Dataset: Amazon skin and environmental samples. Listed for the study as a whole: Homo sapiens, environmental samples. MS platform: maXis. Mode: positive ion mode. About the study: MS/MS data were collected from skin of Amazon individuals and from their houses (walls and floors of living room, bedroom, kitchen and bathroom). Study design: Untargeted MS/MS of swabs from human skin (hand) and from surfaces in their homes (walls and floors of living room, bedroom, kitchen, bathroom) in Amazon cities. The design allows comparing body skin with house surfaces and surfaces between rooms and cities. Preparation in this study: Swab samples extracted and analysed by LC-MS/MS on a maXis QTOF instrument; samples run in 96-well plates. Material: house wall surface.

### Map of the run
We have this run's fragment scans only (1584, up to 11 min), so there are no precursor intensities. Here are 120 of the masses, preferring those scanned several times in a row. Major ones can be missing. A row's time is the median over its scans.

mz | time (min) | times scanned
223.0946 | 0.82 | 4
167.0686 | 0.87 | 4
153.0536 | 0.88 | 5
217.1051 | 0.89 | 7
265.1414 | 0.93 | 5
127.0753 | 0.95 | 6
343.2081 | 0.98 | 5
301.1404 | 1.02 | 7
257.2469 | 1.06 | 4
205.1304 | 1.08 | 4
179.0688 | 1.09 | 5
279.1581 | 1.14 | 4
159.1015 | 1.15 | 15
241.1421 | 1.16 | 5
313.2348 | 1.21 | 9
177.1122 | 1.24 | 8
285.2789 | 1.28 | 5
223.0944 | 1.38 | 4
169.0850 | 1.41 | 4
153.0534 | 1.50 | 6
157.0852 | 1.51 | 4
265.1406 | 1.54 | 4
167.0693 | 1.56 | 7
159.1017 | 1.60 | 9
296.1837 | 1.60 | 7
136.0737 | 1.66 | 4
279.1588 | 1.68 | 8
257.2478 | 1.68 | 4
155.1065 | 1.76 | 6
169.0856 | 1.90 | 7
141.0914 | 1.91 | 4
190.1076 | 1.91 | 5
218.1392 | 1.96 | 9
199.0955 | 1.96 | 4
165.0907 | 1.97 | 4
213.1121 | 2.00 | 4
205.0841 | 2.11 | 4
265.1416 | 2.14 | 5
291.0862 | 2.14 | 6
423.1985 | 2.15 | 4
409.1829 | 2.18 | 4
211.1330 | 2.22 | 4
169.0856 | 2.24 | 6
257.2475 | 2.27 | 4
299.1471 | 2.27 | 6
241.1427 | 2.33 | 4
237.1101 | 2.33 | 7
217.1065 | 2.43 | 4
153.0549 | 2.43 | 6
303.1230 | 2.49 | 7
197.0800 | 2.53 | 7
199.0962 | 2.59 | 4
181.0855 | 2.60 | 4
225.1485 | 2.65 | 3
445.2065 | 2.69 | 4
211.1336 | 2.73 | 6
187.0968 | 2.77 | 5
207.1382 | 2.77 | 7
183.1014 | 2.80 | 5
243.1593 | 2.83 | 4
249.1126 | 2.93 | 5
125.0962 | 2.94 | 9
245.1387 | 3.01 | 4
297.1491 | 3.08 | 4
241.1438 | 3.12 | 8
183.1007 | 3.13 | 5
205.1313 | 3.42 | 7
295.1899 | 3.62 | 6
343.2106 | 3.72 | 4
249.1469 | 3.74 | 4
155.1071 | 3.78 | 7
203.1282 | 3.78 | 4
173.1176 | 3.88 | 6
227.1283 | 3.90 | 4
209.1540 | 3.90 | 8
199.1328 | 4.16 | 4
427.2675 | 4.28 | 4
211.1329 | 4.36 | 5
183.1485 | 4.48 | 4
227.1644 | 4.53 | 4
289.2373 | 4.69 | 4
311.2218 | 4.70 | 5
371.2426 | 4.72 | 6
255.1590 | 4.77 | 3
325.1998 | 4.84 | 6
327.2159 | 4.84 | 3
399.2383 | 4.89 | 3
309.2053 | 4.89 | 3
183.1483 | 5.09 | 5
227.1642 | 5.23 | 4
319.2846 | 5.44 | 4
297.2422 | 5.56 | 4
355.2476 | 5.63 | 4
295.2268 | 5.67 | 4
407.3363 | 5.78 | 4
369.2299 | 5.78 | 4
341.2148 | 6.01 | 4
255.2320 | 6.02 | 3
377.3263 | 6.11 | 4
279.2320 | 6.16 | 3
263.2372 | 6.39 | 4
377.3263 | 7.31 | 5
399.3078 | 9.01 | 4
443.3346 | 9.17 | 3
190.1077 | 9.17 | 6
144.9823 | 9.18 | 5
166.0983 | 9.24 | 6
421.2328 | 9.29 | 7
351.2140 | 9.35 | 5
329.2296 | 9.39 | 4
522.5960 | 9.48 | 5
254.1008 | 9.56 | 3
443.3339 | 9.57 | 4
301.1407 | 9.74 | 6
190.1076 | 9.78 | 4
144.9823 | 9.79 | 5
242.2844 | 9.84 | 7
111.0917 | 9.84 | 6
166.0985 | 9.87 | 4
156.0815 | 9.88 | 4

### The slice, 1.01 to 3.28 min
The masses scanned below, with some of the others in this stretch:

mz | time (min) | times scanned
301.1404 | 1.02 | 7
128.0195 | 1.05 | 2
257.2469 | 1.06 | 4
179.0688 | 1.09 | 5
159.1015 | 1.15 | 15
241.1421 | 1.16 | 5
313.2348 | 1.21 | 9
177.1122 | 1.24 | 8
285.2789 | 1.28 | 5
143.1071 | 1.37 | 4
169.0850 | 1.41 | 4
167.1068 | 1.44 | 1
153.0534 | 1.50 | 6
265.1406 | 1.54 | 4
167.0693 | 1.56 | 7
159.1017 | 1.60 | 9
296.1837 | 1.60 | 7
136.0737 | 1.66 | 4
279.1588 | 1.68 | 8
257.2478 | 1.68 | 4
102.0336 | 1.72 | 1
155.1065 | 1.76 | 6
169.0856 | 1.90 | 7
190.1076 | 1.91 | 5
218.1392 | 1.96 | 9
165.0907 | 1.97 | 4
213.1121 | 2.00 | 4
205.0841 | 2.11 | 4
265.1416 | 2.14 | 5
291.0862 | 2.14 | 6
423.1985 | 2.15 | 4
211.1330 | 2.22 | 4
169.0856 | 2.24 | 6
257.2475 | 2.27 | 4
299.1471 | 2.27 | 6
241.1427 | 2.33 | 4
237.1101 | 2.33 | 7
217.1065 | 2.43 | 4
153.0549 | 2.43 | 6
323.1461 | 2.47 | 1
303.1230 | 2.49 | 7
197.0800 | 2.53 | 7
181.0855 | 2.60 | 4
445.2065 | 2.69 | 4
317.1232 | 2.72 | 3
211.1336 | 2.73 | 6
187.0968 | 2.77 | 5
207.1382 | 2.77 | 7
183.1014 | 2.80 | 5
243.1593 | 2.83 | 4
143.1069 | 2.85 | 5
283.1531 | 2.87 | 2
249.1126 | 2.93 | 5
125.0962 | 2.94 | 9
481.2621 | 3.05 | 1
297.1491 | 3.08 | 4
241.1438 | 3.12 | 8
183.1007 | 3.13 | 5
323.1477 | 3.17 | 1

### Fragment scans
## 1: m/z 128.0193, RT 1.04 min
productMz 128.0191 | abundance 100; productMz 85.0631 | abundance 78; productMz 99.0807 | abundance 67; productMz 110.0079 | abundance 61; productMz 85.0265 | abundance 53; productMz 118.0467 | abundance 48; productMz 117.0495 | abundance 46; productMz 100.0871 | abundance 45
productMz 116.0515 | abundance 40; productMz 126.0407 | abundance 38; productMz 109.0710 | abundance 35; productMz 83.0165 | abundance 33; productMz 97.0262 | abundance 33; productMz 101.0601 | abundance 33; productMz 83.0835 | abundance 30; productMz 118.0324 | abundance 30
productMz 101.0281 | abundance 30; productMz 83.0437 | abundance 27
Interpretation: Mass differences fit H2O to 110.0079. Formula: undetermined. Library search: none.

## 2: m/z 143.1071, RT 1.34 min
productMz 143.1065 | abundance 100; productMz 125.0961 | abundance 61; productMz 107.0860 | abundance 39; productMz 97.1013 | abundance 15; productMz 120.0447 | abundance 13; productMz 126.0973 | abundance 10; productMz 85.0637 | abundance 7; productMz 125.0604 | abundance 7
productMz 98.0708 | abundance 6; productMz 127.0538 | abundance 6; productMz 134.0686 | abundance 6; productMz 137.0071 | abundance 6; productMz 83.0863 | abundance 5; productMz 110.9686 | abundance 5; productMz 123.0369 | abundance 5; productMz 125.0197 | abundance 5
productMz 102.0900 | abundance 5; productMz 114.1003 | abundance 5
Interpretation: The ion is C8H15O2+. (p = 1.00).
Assigned peaks: m/z 83.0863 C6H11+ (C2H4O2 lost) | m/z 97.1013 C7H13+ (CH2O2 lost) | m/z 107.0860 C8H11+ (2 H2O lost) | m/z 125.0961 C8H13O+ (H2O lost) | m/z 143.1065 precursor
Structure candidates for C8H14O2 [M+H]+, most likely first: CCCC1CCCC(=O)O1, p=0.12 | 4-butyl-2-methylidene-1,3-dioxolane, C=C1OCC(CCCC)O1, p=0.09 | 6,7-dimethyloxepan-2-one, CC1CCCC(=O)OC1C, p=0.05 | not listed, p=0.74

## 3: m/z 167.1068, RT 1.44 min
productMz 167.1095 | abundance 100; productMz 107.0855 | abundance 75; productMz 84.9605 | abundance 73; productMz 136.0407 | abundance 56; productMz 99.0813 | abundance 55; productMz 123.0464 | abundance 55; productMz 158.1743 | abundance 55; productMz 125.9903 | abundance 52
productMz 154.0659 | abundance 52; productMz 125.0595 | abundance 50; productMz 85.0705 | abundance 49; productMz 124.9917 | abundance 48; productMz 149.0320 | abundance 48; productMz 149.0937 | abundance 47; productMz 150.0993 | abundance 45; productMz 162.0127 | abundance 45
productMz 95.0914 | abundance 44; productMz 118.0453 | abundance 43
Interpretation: Likely formula C10H14O2 ([M+H]+, ion C10H15O2+). Much of the strong signal is not assigned to this ion.

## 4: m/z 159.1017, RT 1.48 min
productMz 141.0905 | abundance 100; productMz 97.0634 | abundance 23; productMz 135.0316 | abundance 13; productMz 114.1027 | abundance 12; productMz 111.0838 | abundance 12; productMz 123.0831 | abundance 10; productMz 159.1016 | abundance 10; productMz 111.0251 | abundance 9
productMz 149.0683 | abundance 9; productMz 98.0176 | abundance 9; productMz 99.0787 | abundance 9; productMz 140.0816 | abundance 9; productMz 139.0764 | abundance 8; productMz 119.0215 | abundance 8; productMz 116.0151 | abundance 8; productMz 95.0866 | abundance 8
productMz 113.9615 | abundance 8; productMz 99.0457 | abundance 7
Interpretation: The ion is C8H15O3+. (p = 0.98).
Assigned peaks: m/z 95.0866 C7H11+ (CH2O2 + H2O lost) | m/z 141.0905 C8H13O2+ (H2O lost) | m/z 159.1016 precursor

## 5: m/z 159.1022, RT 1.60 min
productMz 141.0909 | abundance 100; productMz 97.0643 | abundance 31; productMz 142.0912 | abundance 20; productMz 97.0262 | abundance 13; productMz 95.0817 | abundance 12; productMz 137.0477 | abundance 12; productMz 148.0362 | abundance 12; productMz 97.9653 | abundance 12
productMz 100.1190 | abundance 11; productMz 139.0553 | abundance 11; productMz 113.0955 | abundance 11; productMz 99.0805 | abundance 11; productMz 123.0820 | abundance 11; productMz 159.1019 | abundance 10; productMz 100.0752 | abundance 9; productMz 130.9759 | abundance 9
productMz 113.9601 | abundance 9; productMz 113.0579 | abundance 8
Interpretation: The ion is C8H15O3+. (p = 0.99).
Assigned peaks: m/z 97.0643 C6H9O+ (C2H6O2 lost) | m/z 99.0805 C6H11O+ (C2H4O2 lost) | m/z 113.0955 C7H13O+ (CH2O2 lost) | m/z 141.0909 C8H13O2+ (H2O lost) | m/z 159.1019 precursor

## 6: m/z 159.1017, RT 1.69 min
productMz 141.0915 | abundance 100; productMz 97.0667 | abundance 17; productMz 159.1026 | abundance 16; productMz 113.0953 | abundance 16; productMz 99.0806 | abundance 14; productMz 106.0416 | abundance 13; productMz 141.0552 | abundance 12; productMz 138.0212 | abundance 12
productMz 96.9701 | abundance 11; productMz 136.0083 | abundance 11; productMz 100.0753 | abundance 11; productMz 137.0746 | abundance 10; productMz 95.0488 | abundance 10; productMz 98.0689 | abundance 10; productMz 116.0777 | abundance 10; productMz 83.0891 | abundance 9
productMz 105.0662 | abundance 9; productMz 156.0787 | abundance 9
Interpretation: The ion is C8H15O3+. (p = 0.99).
Assigned peaks: m/z 95.0488 C6H7O+ | m/z 99.0806 C6H11O+ (C2H4O2 lost) | m/z 113.0953 C7H13O+ (CH2O2 lost) | m/z 141.0915 C8H13O2+ (H2O lost) | m/z 159.1026 precursor

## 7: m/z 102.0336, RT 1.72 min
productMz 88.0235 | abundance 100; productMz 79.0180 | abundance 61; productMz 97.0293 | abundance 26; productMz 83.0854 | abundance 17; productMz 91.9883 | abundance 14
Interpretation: Formula: undetermined. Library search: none.

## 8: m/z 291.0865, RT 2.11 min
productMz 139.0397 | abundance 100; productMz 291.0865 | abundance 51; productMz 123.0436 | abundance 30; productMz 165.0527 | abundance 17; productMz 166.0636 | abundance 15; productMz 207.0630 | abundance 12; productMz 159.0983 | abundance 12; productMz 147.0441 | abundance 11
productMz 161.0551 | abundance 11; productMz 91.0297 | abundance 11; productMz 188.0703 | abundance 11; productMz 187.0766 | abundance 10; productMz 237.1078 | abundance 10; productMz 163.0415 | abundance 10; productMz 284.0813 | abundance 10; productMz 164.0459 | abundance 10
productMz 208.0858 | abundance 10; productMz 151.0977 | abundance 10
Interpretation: The ion is C15H15O6+. (p = 1.00).
Assigned peaks: m/z 123.0436 C7H7O2+ | m/z 139.0397 C7H7O3+ | m/z 147.0441 C9H7O2+ | m/z 187.0766 C12H11O2+ | m/z 291.0865 precursor
Structure candidates for C15H14O6 [M+H]+, most likely first: epicatechin, Oc1cc(O)c2c(c1)OC(c1ccc(O)c(O)c1)C(O)C2, p=0.32 | 3`,4,4`,5,7-Pentahydroxyflavan, Oc1cc(O)c2c(c1)OC(c1ccc(O)c(O)c1)CC2O, p=0.05 | not listed, p=0.63

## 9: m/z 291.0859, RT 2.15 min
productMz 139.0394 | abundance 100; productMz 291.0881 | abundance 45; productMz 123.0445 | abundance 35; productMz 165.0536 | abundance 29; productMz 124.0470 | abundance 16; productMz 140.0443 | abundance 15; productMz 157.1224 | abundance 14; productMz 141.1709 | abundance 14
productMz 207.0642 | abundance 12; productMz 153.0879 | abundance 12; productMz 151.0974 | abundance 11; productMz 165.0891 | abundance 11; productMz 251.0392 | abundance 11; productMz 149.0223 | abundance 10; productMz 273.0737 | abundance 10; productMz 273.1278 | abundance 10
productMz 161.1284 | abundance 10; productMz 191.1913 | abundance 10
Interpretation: The ion is C15H15O6+. (p = 1.00). Likely class: Flavonoids.
Assigned peaks: m/z 123.0445 C7H7O2+ | m/z 139.0394 C7H7O3+ | m/z 149.0223 C8H5O3+ | m/z 165.0536 C9H9O3+ | m/z 207.0642 C11H11O4+ (C4H4O2 lost) | m/z 291.0881 precursor
Structure candidates for C15H14O6 [M+H]+, most likely first: epicatechin, Oc1cc(O)c2c(c1)OC(c1ccc(O)c(O)c1)C(O)C2, p=0.32 | 3`,4,4`,5,7-Pentahydroxyflavan, Oc1cc(O)c2c(c1)OC(c1ccc(O)c(O)c1)CC2O, p=0.04 | not listed, p=0.64

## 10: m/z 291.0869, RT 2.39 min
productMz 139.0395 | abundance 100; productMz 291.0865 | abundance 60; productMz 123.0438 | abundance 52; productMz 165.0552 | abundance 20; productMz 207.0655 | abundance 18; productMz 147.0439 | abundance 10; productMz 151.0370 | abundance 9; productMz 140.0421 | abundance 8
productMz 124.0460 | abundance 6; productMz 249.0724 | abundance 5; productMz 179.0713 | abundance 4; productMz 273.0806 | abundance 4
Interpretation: Level 3: C15H14O6 | [M+H]+ | epicatechin or isomer | Oc1ccc(C2Oc3cc(O)cc(O)c3CC2O)cc1O The isomer 3`,4,4`,5,7-Pentahydroxyflavan (Oc1cc(O)c2c(c1)OC(c1ccc(O)c(O)c1)CC2O) fits about as well. Belongs to Phenylpropanoids and polyketides > Flavonoids.
Assigned peaks: m/z 123.0438 C7H7O2+ | m/z 139.0395 C7H7O3+ | m/z 147.0439 C9H7O2+ | m/z 165.0552 C9H9O3+ | m/z 179.0713 C10H11O3+ | m/z 207.0655 C11H11O4+ (C4H4O2 lost) | m/z 291.0865 precursor

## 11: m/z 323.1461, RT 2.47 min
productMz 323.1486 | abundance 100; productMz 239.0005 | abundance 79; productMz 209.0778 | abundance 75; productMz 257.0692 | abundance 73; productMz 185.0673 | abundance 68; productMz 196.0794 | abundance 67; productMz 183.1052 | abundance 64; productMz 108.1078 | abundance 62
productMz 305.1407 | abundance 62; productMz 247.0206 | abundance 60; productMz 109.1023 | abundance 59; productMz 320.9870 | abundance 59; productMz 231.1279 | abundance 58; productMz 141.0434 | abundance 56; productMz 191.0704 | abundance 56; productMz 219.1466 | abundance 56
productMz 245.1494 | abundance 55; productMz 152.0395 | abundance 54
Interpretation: Best ion formula, uncertain: C15H24NaO6+. The call may need more than this one scan. Much of the strong signal is not assigned to this ion.

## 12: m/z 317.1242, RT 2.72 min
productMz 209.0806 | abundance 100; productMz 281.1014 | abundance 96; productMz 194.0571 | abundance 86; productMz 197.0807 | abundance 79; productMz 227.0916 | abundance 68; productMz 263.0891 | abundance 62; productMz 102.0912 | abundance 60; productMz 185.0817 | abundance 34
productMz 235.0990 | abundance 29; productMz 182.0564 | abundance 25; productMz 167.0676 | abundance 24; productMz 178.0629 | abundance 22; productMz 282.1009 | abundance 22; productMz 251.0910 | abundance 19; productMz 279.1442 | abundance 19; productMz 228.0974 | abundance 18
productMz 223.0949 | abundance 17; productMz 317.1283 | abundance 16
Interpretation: Likely formula C14H20O8 ([M+H]+, ion C14H21O8+). (p = 0.94).
Assigned peaks: m/z 178.0629 C10H10O3+• | m/z 182.0564 C9H10O4+• | m/z 185.0817 C9H13O4+ | m/z 194.0571 C10H10O4+• | m/z 197.0807 C10H13O4+ | m/z 209.0806 C11H13O4+ | m/z 227.0916 C11H15O5+ (C3H6O3 lost) | m/z 251.0910 C13H15O5+ | m/z 281.1014 C14H17O6+ (2 H2O lost)

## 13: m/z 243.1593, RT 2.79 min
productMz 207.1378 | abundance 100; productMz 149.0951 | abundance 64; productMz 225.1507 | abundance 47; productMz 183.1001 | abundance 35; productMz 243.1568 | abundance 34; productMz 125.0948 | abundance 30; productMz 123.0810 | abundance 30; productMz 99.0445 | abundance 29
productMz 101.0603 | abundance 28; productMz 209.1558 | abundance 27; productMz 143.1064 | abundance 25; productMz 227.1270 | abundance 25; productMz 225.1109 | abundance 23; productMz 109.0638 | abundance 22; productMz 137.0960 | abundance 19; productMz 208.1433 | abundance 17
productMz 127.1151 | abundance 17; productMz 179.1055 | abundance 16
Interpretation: Likely formula C13H22O4 ([M+H]+, ion C13H23O4+). (p = 0.91).
Assigned peaks: m/z 99.0445 C5H7O2+ | m/z 101.0603 C5H9O2+ | m/z 109.0638 C7H9O+ | m/z 123.0810 C8H11O+ | m/z 137.0960 C9H13O+ | m/z 143.1064 C8H15O2+ | m/z 149.0951 C10H13O+ | m/z 179.1055 C11H15O2+ | m/z 207.1378 C13H19O2+ (2 H2O lost) | m/z 227.1270 C12H19O4+ (CH4 lost) | m/z 243.1568 precursor

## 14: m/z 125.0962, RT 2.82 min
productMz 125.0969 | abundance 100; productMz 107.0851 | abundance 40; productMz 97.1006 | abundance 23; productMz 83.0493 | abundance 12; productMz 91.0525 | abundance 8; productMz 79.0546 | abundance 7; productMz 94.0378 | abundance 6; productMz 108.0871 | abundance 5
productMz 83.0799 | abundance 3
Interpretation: The ion is C8H13O+. (p = 0.99).
Assigned peaks: m/z 79.0546 C6H7+ (C2H6O lost) | m/z 83.0493 C5H7O+ (C3H6 lost) | m/z 97.1006 C7H13+ (CO lost) | m/z 107.0851 C8H11+ (H2O lost) | m/z 125.0969 precursor

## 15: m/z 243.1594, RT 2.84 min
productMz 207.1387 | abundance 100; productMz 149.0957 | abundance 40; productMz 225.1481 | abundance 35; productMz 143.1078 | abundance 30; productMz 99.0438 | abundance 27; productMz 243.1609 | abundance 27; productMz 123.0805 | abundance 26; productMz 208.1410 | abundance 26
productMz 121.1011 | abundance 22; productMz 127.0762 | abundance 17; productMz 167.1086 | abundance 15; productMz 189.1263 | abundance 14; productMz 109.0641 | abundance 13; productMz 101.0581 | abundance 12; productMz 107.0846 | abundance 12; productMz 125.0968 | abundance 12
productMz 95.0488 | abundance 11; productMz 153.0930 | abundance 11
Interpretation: Likely formula C13H22O4 ([M+H]+, ion C13H23O4+). (p = 0.94).
Assigned peaks: m/z 95.0488 C6H7O+ | m/z 99.0438 C5H7O2+ | m/z 107.0846 C8H11+ | m/z 109.0641 C7H9O+ | m/z 121.1011 C9H13+ | m/z 123.0805 C8H11O+ | m/z 125.0968 C8H13O+ | m/z 127.0762 C7H11O2+ | m/z 149.0957 C10H13O+ | m/z 189.1263 C13H17O+ (3 H2O lost) | m/z 207.1387 C13H19O2+ (2 H2O lost) | m/z 225.1481 C13H21O3+ (H2O lost) | m/z 243.1609 precursor

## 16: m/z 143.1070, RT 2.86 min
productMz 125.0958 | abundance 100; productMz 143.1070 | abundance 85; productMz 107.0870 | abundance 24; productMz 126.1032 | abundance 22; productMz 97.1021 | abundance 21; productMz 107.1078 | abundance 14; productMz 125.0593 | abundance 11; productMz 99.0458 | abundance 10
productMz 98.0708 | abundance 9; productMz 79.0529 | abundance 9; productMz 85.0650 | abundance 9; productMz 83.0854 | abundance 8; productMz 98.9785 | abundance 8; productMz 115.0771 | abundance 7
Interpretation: Likely formula C8H14O2 ([M+H]+, ion C8H15O2+). (p = 0.95).
Assigned peaks: m/z 83.0854 C6H11+ (C2H4O2 lost) | m/z 85.0650 C5H9O+ (C3H6O lost) | m/z 97.1021 C7H13+ (CH2O2 lost) | m/z 125.0958 C8H13O+ (H2O lost) | m/z 143.1070 precursor
Structure candidates for C8H14O2 [M+H]+, most likely first: gamma-Octanolactone, CCCCC1CCC(=O)O1, p=0.09 | CCCC1CCCC(=O)O1, p=0.04 | not listed, p=0.87

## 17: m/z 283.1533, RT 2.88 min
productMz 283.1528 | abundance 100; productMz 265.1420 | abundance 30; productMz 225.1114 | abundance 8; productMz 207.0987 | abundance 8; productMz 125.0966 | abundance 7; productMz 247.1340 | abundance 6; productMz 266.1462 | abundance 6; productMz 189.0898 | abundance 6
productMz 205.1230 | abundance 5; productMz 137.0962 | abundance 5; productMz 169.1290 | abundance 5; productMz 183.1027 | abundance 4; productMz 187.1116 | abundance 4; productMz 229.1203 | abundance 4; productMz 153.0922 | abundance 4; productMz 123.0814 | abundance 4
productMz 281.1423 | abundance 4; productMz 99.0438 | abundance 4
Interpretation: The ion is C15H23O5+. (p = 0.95).
Assigned peaks: m/z 99.0438 C5H7O2+ | m/z 123.0814 C8H11O+ | m/z 125.0966 C8H13O+ | m/z 137.0962 C9H13O+ | m/z 183.1027 C10H15O3+ | m/z 187.1116 C13H15O+ | m/z 189.0898 C12H13O2+ | m/z 205.1230 C13H17O2+ (C2H6O3 lost) | m/z 225.1114 C12H17O4+ (C3H6O lost) | m/z 247.1340 C15H19O3+ (2 H2O lost) | m/z 265.1420 C15H21O4+ (H2O lost) | m/z 283.1528 precursor

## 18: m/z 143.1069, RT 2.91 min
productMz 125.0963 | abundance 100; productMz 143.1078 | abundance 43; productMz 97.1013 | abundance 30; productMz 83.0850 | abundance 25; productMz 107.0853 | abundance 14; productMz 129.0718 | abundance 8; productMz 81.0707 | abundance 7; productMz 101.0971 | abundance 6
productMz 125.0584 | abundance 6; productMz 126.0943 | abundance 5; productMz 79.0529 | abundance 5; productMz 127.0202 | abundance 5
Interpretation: The ion is C8H15O2+. (p = 1.00). Likely class: Lactones.
Assigned peaks: m/z 81.0707 C6H9+ (C2H6O2 lost) | m/z 83.0850 C6H11+ (C2H4O2 lost) | m/z 97.1013 C7H13+ (CH2O2 lost) | m/z 101.0971 C6H13O+ (C2H2O lost) | m/z 107.0853 C8H11+ (2 H2O lost) | m/z 125.0963 C8H13O+ (H2O lost) | m/z 143.1078 precursor

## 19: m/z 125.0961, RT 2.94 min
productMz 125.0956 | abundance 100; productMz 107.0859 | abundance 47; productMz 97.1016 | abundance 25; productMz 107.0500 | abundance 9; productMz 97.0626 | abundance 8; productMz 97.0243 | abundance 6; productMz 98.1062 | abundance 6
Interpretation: The ion is C8H13O+. (p = 1.00).
Assigned peaks: m/z 97.1016 C7H13+ (CO lost) | m/z 107.0859 C8H11+ (H2O lost) | m/z 125.0956 precursor

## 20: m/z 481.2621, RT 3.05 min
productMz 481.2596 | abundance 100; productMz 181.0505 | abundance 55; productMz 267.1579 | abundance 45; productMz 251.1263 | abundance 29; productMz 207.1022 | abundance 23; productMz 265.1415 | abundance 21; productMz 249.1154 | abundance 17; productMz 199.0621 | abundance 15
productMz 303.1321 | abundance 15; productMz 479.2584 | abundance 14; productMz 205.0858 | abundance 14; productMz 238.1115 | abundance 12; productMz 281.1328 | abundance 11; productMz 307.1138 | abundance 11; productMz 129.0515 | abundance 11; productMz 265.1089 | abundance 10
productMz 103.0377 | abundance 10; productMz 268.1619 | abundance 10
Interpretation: The ion is C20H42NaO11+. Another ion of the same compound would help confirm this.

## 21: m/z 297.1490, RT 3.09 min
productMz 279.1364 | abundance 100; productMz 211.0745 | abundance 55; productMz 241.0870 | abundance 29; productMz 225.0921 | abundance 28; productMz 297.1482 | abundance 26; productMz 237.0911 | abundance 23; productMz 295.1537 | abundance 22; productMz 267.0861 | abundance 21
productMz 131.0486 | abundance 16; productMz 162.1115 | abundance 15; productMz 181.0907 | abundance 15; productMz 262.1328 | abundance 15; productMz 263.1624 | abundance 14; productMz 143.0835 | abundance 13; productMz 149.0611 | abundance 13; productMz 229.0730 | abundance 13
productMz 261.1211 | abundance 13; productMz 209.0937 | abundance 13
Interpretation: The ion is C19H21O3+. (p = 0.98).
Assigned peaks: m/z 131.0486 C9H7O+ | m/z 211.0745 C14H11O2+ (C5H10O lost) | m/z 225.0921 C15H13O2+ (C4H8O lost) | m/z 237.0911 C16H13O2+ (C3H8O lost) | m/z 241.0870 C15H13O3+ (C4H8 lost) | m/z 279.1364 C19H19O2+ (H2O lost) | m/z 297.1482 precursor
Structure candidates for C19H20O3 [M+H]+, most likely first: Cryptotanshinone, CC1COC2=C1C(=O)C(=O)c1c2ccc2c1CCCC2(C)C, p=0.08 | CC1CC2=C(O1)c1ccc3c(c1C(=O)C2=O)CCCC3(C)C, p=0.03 | not listed, p=0.89

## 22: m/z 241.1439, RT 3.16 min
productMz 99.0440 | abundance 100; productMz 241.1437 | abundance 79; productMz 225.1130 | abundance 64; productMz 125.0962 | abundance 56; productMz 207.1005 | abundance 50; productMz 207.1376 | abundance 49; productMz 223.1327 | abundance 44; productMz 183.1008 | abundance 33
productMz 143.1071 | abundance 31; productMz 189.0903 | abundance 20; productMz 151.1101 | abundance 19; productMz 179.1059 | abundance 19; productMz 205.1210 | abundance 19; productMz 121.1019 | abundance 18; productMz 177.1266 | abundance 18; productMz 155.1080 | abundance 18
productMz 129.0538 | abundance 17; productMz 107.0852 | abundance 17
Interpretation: Best ion formula, uncertain: C13H21O4+. (p = 0.55).
Assigned peaks: m/z 99.0440 C5H7O2+ | m/z 107.0852 C8H11+ | m/z 121.1019 C9H13+ | m/z 125.0962 C8H13O+ | m/z 129.0538 C6H9O3+ | m/z 143.1071 C8H15O2+ (C5H6O2 lost) | m/z 177.1266 C12H17O+ (CH2O2 + H2O lost) | m/z 179.1059 C11H15O2+ (C2H6O2 lost) | m/z 183.1008 C10H15O3+ (C3H6O lost) | m/z 189.0903 C12H13O2+ | m/z 205.1210 C13H17O2+ (2 H2O lost) | m/z 207.1005 C12H15O3+ | m/z 223.1327 C13H19O3+ (H2O lost) | m/z 225.1130 C12H17O4+ (CH4 lost) | m/z 241.1437 precursor

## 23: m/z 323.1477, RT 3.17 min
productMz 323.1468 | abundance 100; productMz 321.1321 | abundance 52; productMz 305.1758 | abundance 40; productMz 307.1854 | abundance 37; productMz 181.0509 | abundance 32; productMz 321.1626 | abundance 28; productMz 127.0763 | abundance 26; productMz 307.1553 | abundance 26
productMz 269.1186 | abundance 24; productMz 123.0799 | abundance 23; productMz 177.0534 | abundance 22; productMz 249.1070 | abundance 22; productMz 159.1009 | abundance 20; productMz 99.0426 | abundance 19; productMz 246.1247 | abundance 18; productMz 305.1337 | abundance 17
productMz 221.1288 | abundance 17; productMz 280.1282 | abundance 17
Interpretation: Best ion formula, uncertain: C15H24NaO6+. The call may need more than this one scan.

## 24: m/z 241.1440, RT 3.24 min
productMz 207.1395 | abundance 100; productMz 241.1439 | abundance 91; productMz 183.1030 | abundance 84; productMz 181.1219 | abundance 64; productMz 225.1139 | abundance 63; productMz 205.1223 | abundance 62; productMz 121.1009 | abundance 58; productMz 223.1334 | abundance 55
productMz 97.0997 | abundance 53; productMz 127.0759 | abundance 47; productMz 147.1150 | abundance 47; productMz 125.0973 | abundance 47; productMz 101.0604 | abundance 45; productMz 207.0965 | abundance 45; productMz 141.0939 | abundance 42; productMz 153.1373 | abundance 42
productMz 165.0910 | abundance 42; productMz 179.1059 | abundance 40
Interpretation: Best ion formula, uncertain: C13H21O4+. A better scan would help confirm this.

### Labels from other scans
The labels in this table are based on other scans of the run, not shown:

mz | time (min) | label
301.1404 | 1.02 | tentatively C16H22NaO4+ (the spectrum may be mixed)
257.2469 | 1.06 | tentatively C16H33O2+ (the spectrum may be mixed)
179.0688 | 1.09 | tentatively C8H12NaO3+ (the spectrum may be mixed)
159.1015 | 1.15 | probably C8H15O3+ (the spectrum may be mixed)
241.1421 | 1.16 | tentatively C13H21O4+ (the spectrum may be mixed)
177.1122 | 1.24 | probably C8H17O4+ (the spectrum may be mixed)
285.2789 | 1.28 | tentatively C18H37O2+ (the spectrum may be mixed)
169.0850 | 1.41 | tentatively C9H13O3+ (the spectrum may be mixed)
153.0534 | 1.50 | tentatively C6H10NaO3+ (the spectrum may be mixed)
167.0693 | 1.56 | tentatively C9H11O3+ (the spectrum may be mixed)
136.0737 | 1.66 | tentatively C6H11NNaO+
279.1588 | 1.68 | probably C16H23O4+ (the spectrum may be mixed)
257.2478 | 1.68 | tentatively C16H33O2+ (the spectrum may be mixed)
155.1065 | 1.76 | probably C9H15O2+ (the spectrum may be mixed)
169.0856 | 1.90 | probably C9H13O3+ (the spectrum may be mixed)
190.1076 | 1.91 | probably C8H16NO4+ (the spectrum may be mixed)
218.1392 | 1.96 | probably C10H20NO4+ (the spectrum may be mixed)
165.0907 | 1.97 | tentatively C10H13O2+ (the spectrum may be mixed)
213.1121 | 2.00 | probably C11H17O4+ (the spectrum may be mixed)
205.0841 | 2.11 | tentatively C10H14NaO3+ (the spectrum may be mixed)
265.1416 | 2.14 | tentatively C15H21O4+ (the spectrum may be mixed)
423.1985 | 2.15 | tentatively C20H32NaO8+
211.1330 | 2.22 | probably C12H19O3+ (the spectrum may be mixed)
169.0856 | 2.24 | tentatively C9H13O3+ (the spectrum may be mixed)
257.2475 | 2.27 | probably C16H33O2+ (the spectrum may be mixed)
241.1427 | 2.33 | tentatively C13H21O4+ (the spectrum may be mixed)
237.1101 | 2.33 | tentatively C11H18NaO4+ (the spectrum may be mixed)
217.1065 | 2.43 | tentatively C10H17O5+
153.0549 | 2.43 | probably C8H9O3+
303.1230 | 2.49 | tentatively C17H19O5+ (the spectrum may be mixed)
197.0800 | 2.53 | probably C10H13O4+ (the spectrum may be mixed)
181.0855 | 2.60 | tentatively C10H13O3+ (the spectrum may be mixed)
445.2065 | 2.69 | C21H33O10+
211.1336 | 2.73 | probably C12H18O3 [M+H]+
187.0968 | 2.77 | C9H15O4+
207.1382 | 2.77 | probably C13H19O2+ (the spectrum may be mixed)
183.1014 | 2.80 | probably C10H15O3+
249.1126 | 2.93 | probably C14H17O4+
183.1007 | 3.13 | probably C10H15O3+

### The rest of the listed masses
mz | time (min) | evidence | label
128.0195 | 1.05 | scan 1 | unassigned
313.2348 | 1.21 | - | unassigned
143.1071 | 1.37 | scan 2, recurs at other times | C8H15O2+ (perhaps background, or a peak's tail)
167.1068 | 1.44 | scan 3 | probably C10H14O2 [M+H]+ (the spectrum may be mixed)
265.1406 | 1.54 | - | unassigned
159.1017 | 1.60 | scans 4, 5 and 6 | C8H15O3+
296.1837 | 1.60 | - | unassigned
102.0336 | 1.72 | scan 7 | unassigned
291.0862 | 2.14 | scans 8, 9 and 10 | tentatively epicatechin or an isomer, C15H14O6 [M+H]+
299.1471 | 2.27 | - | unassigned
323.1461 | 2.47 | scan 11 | tentatively C15H24NaO6+ (the spectrum may be mixed)
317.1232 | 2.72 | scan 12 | probably C14H20O8 [M+H]+
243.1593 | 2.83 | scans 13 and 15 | probably C13H22O4 [M+H]+
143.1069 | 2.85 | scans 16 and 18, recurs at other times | probably C8H14O2 [M+H]+ (perhaps background, or a peak's tail)
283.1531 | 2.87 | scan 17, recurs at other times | C15H23O5+ (perhaps background, or a peak's tail)
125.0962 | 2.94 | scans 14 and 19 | C8H13O+
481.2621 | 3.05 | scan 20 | probably C20H42NaO11+
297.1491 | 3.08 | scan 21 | C19H21O3+
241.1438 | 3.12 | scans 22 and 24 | tentatively C13H21O4+
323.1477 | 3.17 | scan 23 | tentatively C15H24NaO6+